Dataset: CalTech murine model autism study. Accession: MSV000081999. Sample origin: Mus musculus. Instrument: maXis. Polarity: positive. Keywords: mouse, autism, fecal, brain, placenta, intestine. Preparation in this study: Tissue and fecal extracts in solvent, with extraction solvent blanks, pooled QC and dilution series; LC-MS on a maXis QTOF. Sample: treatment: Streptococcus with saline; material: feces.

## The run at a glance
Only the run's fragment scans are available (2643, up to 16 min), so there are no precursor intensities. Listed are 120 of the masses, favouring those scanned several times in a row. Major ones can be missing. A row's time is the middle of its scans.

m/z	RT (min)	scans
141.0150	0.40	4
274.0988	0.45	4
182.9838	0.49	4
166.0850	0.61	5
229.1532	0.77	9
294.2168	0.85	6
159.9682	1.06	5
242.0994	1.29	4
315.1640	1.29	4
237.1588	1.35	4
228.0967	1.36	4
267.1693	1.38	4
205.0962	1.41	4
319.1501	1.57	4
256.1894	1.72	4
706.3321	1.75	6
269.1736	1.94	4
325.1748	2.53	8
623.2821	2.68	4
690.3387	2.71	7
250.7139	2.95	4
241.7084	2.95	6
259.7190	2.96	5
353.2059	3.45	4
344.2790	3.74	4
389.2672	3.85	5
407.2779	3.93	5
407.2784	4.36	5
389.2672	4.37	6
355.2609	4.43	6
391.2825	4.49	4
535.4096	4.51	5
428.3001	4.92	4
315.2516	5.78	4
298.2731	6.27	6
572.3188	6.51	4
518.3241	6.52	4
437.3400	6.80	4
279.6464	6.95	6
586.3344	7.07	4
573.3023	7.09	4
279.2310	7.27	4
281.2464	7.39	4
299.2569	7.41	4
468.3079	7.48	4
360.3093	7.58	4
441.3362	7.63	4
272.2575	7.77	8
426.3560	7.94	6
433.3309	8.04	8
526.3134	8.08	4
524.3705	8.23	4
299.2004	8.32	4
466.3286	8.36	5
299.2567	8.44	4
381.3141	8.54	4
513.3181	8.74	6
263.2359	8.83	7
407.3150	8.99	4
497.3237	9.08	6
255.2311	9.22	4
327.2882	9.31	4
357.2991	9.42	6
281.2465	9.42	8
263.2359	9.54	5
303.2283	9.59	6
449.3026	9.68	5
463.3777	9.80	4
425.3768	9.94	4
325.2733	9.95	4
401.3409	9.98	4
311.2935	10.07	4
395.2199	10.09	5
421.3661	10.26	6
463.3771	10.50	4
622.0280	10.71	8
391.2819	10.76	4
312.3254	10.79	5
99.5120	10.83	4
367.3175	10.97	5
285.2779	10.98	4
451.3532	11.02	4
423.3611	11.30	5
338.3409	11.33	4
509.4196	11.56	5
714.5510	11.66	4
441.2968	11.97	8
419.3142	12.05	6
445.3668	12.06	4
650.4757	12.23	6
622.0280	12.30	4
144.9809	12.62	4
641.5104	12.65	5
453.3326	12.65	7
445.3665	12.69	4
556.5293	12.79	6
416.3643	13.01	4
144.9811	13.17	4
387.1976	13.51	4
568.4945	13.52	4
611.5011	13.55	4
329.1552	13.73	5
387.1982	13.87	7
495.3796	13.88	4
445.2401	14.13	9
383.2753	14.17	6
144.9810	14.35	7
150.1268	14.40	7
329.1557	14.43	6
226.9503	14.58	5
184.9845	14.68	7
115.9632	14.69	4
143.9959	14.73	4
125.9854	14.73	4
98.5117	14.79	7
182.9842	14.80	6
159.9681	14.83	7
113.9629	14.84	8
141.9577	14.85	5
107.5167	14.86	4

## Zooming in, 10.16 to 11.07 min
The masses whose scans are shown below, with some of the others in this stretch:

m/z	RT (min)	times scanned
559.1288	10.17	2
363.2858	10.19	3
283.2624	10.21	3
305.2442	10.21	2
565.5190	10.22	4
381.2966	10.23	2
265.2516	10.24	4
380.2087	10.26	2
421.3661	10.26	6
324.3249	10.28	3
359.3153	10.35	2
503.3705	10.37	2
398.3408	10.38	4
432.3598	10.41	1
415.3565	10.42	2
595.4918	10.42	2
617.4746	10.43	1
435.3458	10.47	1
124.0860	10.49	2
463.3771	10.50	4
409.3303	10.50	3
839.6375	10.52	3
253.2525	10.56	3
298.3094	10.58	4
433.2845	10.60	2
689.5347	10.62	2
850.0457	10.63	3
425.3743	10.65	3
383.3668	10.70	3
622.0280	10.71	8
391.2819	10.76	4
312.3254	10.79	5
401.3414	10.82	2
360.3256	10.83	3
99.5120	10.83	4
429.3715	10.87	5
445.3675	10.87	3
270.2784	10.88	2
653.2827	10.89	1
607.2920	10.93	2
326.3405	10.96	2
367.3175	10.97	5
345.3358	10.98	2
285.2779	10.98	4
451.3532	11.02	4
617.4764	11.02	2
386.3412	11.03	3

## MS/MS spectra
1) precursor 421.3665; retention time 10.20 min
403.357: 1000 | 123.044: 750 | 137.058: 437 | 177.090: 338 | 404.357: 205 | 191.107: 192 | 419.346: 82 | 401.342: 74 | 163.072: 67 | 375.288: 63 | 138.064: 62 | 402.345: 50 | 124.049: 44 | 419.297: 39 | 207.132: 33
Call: C27H49O3+; most likely C27H48O3 as [M+H]+. No structure assigned.
Peak formulas, by exact mass: m/z 123.044 C7H7O2+ | m/z 177.090 C11H13O2+ | m/z 403.357 C27H47O2+ (H2O lost)

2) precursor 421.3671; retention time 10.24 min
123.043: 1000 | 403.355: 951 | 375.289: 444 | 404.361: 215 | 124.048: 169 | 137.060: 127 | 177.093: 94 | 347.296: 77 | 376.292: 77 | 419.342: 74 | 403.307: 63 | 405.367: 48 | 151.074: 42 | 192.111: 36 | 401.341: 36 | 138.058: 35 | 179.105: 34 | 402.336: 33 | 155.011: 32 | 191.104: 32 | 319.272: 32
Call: C27H49O3+; most likely C27H48O3 as [M+H]+. No structure assigned.
Peak formulas, by exact mass: m/z 123.043 C7H7O2+ | m/z 151.074 C9H11O2+ | m/z 403.355 C27H47O2+ (H2O lost)

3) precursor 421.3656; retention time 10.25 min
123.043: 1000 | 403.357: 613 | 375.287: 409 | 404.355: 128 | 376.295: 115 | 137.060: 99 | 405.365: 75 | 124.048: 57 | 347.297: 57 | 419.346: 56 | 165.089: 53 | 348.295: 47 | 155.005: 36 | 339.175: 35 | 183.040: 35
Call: C27H49O3+; most likely C27H48O3 as [M+H]+. No structure assigned.
Peak formulas, by exact mass: m/z 123.043 C7H7O2+ | m/z 137.060 C8H9O2+ | m/z 403.357 C27H47O2+ (H2O lost)

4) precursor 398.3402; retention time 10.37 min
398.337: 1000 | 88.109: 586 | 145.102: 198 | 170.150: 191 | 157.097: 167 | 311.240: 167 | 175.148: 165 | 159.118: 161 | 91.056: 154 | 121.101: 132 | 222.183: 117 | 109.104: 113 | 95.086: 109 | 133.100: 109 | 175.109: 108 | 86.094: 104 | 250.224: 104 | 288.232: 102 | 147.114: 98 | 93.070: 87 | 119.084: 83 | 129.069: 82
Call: Tentative composition C27H44NO+.

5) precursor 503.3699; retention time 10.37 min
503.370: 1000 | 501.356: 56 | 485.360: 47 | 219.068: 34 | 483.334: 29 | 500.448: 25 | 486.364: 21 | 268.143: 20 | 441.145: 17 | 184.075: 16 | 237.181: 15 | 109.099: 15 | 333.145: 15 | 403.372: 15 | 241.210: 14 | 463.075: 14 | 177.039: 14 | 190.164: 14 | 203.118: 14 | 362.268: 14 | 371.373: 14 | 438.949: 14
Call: Tentative composition C31H51O5+.

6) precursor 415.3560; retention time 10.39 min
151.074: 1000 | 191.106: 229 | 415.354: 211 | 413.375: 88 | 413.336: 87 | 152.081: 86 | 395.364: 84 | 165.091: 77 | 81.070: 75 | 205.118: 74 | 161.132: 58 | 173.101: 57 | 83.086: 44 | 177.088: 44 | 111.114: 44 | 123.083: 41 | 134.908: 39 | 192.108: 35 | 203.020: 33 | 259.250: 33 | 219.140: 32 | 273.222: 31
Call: C28H47O2+; most likely C28H46O2 as [M+H]+. No structure assigned. This scan alone may not settle the call.
Peak formulas, by exact mass: m/z 81.070 C6H9+ | m/z 151.074 C9H11O2+ | m/z 161.132 C12H17+ | m/z 165.091 C10H13O2+ | m/z 191.106 C12H15O2+ | m/z 415.354 C28H47O2+ precursor
Ranked candidates for C28H46O2 [M+H]+: 11% CC(=CCCC1(C)CCc2cc(O)c(C)c(C)c2O1)CCCC(C)CCCC(C)C | 10% CC(C)=CCCC(C)CCCC(C)CCCC1(C)CCc2cc(O)c(C)c(C)c2O1 | 9% CC(C)=CCCC(C)CCCC(C)CCCC1(C)CCc2c(C)c(O)cc(C)c2O1 | 8% CC(=CCCC(C)CCCC1(C)CCc2cc(O)c(C)c(C)c2O1)CCCC(C)C | 7% CC(=CCCC(C)CCCC1(C)CCc2c(C)c(O)cc(C)c2O1)CCCC(C)C | 55% something else

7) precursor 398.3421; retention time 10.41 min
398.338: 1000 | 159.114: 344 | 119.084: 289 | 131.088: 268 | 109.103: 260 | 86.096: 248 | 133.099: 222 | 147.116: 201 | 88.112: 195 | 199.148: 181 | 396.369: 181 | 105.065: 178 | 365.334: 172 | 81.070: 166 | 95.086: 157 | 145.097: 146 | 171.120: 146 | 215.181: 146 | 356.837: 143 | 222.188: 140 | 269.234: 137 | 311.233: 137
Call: Tentative composition C27H44NO+. Much of the strong signal is not assigned to this ion.

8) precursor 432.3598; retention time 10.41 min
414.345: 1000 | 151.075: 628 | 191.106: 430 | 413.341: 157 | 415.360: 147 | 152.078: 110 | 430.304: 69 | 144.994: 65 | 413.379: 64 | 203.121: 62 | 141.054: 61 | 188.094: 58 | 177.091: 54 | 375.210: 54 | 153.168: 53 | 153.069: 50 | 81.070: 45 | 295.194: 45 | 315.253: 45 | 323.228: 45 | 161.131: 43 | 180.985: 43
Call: Ranked ion formulas (unconfirmed): C24H51NO3P+ 0.08. Small ions: 141.054 C7H9O3+.

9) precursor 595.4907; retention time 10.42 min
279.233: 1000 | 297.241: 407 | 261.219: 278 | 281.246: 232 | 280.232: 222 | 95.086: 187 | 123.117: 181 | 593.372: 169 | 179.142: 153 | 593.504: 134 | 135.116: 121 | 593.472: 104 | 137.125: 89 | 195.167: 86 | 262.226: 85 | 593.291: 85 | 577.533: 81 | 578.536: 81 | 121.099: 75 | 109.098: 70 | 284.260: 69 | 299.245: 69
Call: Composition C36H67O6+; not identified further.

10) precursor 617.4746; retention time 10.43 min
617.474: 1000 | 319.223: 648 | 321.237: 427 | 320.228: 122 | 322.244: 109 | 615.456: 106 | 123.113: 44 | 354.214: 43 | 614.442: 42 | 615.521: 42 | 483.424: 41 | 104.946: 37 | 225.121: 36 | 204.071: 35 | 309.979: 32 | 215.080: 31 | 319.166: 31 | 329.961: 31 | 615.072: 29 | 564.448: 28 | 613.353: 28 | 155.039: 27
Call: C36H66NaO6+; most likely C36H66O6 as [M+Na]+. No structure assigned.
Peak formulas, by exact mass: m/z 319.223 C18H32NaO3+ | m/z 321.237 C18H34NaO3+ | m/z 617.474 C36H66NaO6+ precursor

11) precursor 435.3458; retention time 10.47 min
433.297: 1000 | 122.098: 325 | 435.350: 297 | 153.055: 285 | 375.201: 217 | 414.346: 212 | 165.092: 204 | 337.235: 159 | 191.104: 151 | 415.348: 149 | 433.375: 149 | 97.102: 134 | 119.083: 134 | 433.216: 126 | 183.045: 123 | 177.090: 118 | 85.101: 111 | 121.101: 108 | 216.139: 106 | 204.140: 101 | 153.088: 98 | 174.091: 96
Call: Small ions: 153.055 C8H9O3+, 121.101 C9H13+, 85.101 C6H13+.

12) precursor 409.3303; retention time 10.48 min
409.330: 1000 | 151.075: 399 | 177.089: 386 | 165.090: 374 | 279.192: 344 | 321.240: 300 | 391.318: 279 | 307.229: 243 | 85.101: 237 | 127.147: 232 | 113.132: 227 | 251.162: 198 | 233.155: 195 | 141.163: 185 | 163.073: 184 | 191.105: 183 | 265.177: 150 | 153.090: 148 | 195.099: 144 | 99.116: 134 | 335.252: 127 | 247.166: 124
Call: Tentative composition C25H45O4+.
Peak formulas, by exact mass: m/z 85.101 C6H13+ | m/z 99.116 C7H15+ | m/z 113.132 C8H17+ | m/z 127.147 C9H19+ | m/z 141.163 C10H21+ | m/z 151.075 C9H11O2+ | m/z 153.090 C9H13O2+ | m/z 165.090 C10H13O2+ | m/z 177.089 C11H13O2+ | m/z 191.105 C12H15O2+ | m/z 251.162 C15H23O3+ | m/z 321.240 C20H33O3+ (C5H12O lost) | m/z 391.318 C25H43O3+ (H2O lost) | m/z 409.330 C25H45O4+ precursor

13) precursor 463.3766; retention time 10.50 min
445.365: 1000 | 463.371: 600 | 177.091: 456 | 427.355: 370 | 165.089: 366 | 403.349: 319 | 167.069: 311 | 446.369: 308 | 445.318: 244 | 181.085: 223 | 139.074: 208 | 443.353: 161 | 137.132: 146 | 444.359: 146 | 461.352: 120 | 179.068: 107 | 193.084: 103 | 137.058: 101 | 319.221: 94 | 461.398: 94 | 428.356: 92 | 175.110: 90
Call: Ranked ion formulas (unconfirmed): C29H51O4+ 0.95. If C29H51O4+: assigned ions: 445.365 C29H49O3+, 427.355 C29H47O2+, 193.084 C11H13O3+, 181.085 C10H13O3+, 177.091 C11H13O2+, 175.110 C12H15O+, 167.069 C9H11O3+, 139.074 C8H11O2+, 137.132 C10H17+. Precursor loses H2O to 445.365, 2 H2O to 427.355.

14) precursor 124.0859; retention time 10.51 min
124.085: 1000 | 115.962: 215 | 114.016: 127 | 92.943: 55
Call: Composition C6H10N3+; not identified further. This scan alone may not settle the call.

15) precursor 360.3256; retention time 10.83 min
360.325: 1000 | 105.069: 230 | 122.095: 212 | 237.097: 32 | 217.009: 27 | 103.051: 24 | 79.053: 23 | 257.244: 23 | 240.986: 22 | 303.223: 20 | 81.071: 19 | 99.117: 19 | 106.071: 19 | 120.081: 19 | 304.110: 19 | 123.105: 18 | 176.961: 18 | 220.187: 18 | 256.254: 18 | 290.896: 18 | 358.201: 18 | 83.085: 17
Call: C24H42NO+; most likely C24H41NO as [M+H]+. No structure assigned.
Peak formulas, by exact mass: m/z 83.085 C6H11+ | m/z 99.117 C7H15+ | m/z 105.069 C8H9+ | m/z 120.081 C8H10N+ | m/z 122.095 C8H12N+ | m/z 360.325 C24H42NO+ precursor
Ranked candidates for C24H41NO [M+H]+: 10% C16 0 N-Acyl 2-phenylethylamine, CCCCCCCCCCCCCCCC(=O)NCCc1ccccc1 | 90% something else

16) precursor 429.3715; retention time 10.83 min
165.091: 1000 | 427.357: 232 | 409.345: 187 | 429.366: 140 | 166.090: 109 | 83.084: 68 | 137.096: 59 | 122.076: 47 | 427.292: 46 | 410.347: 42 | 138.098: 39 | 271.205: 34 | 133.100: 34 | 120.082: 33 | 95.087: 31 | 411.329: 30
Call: Composition C29H49O2+; not identified further.
Peak formulas, by exact mass: m/z 137.096 C9H13O+ | m/z 165.091 C10H13O2+ | m/z 429.366 C29H49O2+ precursor

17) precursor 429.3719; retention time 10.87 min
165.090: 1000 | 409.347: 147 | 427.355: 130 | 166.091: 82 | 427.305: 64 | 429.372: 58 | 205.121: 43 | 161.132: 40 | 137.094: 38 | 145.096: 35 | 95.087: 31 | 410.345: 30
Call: Composition C29H49O2+; not identified further.
Peak formulas, by exact mass: m/z 165.090 C10H13O2+ | m/z 205.121 C13H17O2+ | m/z 429.372 C29H49O2+ precursor

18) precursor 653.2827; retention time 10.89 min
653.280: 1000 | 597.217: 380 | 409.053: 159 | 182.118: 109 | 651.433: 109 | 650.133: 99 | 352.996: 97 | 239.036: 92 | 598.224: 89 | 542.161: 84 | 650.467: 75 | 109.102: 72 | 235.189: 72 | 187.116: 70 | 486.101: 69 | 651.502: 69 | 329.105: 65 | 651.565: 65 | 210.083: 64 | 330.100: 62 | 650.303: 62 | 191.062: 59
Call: Level 4: C36H39F3N2O6 | [M+H]+.
Peak formulas, by exact mass: m/z 109.102 C8H13+ | m/z 182.118 C7H17FNO3+ | m/z 235.189 C12H27O4+ | m/z 409.053 C22H10F3NO4+• | m/z 486.101 C24H17F3N2O6+• | m/z 542.161 C28H25F3N2O6+• | m/z 597.217 C32H32F3N2O6+ (C4H8 lost) | m/z 598.224 C32H33F3N2O6+• | m/z 653.280 C36H40F3N2O6+ precursor

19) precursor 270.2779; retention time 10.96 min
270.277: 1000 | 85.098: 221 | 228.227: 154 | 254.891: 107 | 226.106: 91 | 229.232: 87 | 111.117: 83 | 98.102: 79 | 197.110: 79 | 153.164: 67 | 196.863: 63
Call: Tentative composition C17H36NO+. This scan alone may not settle the call.

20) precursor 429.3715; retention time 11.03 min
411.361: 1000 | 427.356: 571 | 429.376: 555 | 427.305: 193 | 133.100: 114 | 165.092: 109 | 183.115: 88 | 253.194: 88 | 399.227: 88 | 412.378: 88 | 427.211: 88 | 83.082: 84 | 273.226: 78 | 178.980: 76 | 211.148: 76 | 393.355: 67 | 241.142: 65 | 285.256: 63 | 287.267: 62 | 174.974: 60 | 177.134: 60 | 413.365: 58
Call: Ranked ion formulas (unconfirmed): C29H49O2+ 0.93. If C29H49O2+: fragment formulas: 411.361 C29H47O+, 285.256 C21H33+, 211.148 C16H19+, 183.115 C14H15+, 133.100 C10H13+. Precursor loses H2O to 411.361.

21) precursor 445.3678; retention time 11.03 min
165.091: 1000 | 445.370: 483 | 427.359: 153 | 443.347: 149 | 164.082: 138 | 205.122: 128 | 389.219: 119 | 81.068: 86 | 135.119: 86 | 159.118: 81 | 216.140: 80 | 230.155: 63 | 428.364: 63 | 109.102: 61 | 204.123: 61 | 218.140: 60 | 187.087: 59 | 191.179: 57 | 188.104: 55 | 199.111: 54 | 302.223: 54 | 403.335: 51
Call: C29H49O3+; most likely C29H48O3 as [M+H]+. No structure assigned. Class: Prenol lipids.
Peak formulas, by exact mass: m/z 109.102 C8H13+ | m/z 164.082 C10H12O2+• | m/z 165.091 C10H13O2+ | m/z 191.179 C14H23+ | m/z 199.111 C14H15O+ | m/z 205.122 C13H17O2+ | m/z 445.370 C29H49O3+ precursor

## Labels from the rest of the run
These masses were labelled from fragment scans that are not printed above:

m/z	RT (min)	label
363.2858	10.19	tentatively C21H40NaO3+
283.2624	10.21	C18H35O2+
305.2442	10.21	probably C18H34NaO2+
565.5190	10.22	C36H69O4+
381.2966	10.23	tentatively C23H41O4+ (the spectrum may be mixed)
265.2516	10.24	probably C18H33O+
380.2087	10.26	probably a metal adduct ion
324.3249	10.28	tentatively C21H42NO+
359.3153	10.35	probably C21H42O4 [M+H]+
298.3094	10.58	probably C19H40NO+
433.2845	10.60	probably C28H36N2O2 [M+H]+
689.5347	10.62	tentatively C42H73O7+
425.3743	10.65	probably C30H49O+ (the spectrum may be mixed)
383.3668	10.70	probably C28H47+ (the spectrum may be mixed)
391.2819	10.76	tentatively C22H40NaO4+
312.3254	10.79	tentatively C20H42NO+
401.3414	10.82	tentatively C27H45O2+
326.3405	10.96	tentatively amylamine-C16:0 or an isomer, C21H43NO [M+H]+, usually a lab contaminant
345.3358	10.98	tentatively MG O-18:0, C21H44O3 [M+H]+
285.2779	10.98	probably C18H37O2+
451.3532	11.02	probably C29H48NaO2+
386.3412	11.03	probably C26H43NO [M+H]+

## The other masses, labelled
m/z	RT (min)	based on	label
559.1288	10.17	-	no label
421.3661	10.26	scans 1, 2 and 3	probably C27H48O3 [M+H]+
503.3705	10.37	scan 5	tentatively C31H51O5+
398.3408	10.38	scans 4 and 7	tentatively C27H44NO+
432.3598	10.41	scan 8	no label
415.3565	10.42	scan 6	probably C28H46O2 [M+H]+
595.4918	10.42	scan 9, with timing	probably [M+H]+ of the molecule that gives 617.4746 (C36H66O6)
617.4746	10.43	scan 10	probably C36H66O6 [M+Na]+
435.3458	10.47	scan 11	no label
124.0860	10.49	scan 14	probably C6H10N3+
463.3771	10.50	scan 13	no label
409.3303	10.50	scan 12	tentatively C25H45O4+
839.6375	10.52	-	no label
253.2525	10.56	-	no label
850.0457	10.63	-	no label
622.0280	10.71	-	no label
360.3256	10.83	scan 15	probably C24H41NO [M+H]+
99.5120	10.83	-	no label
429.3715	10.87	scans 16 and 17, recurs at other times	C29H49O2+ (perhaps background, or a peak's tail)
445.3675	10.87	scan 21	probably C29H48O3 [M+H]+
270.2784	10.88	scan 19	tentatively C17H36NO+
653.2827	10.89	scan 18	probably C36H39F3N2O6 [M+H]+
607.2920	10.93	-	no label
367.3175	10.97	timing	probably [M+Na]+ of the molecule that gives 345.3358 (tentatively MG O-18:0)
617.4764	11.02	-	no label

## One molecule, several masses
- At 10.43 min, 2 masses probably come from one molecule, C36H66O6: 617.4746 [M+Na]+ and 595.4918 [M+H]+.
- At 10.98 min, 2 masses probably come from one molecule, tentatively MG O-18:0 (C21H44O3): 345.3358 [M+H]+ and 367.3175 [M+Na]+.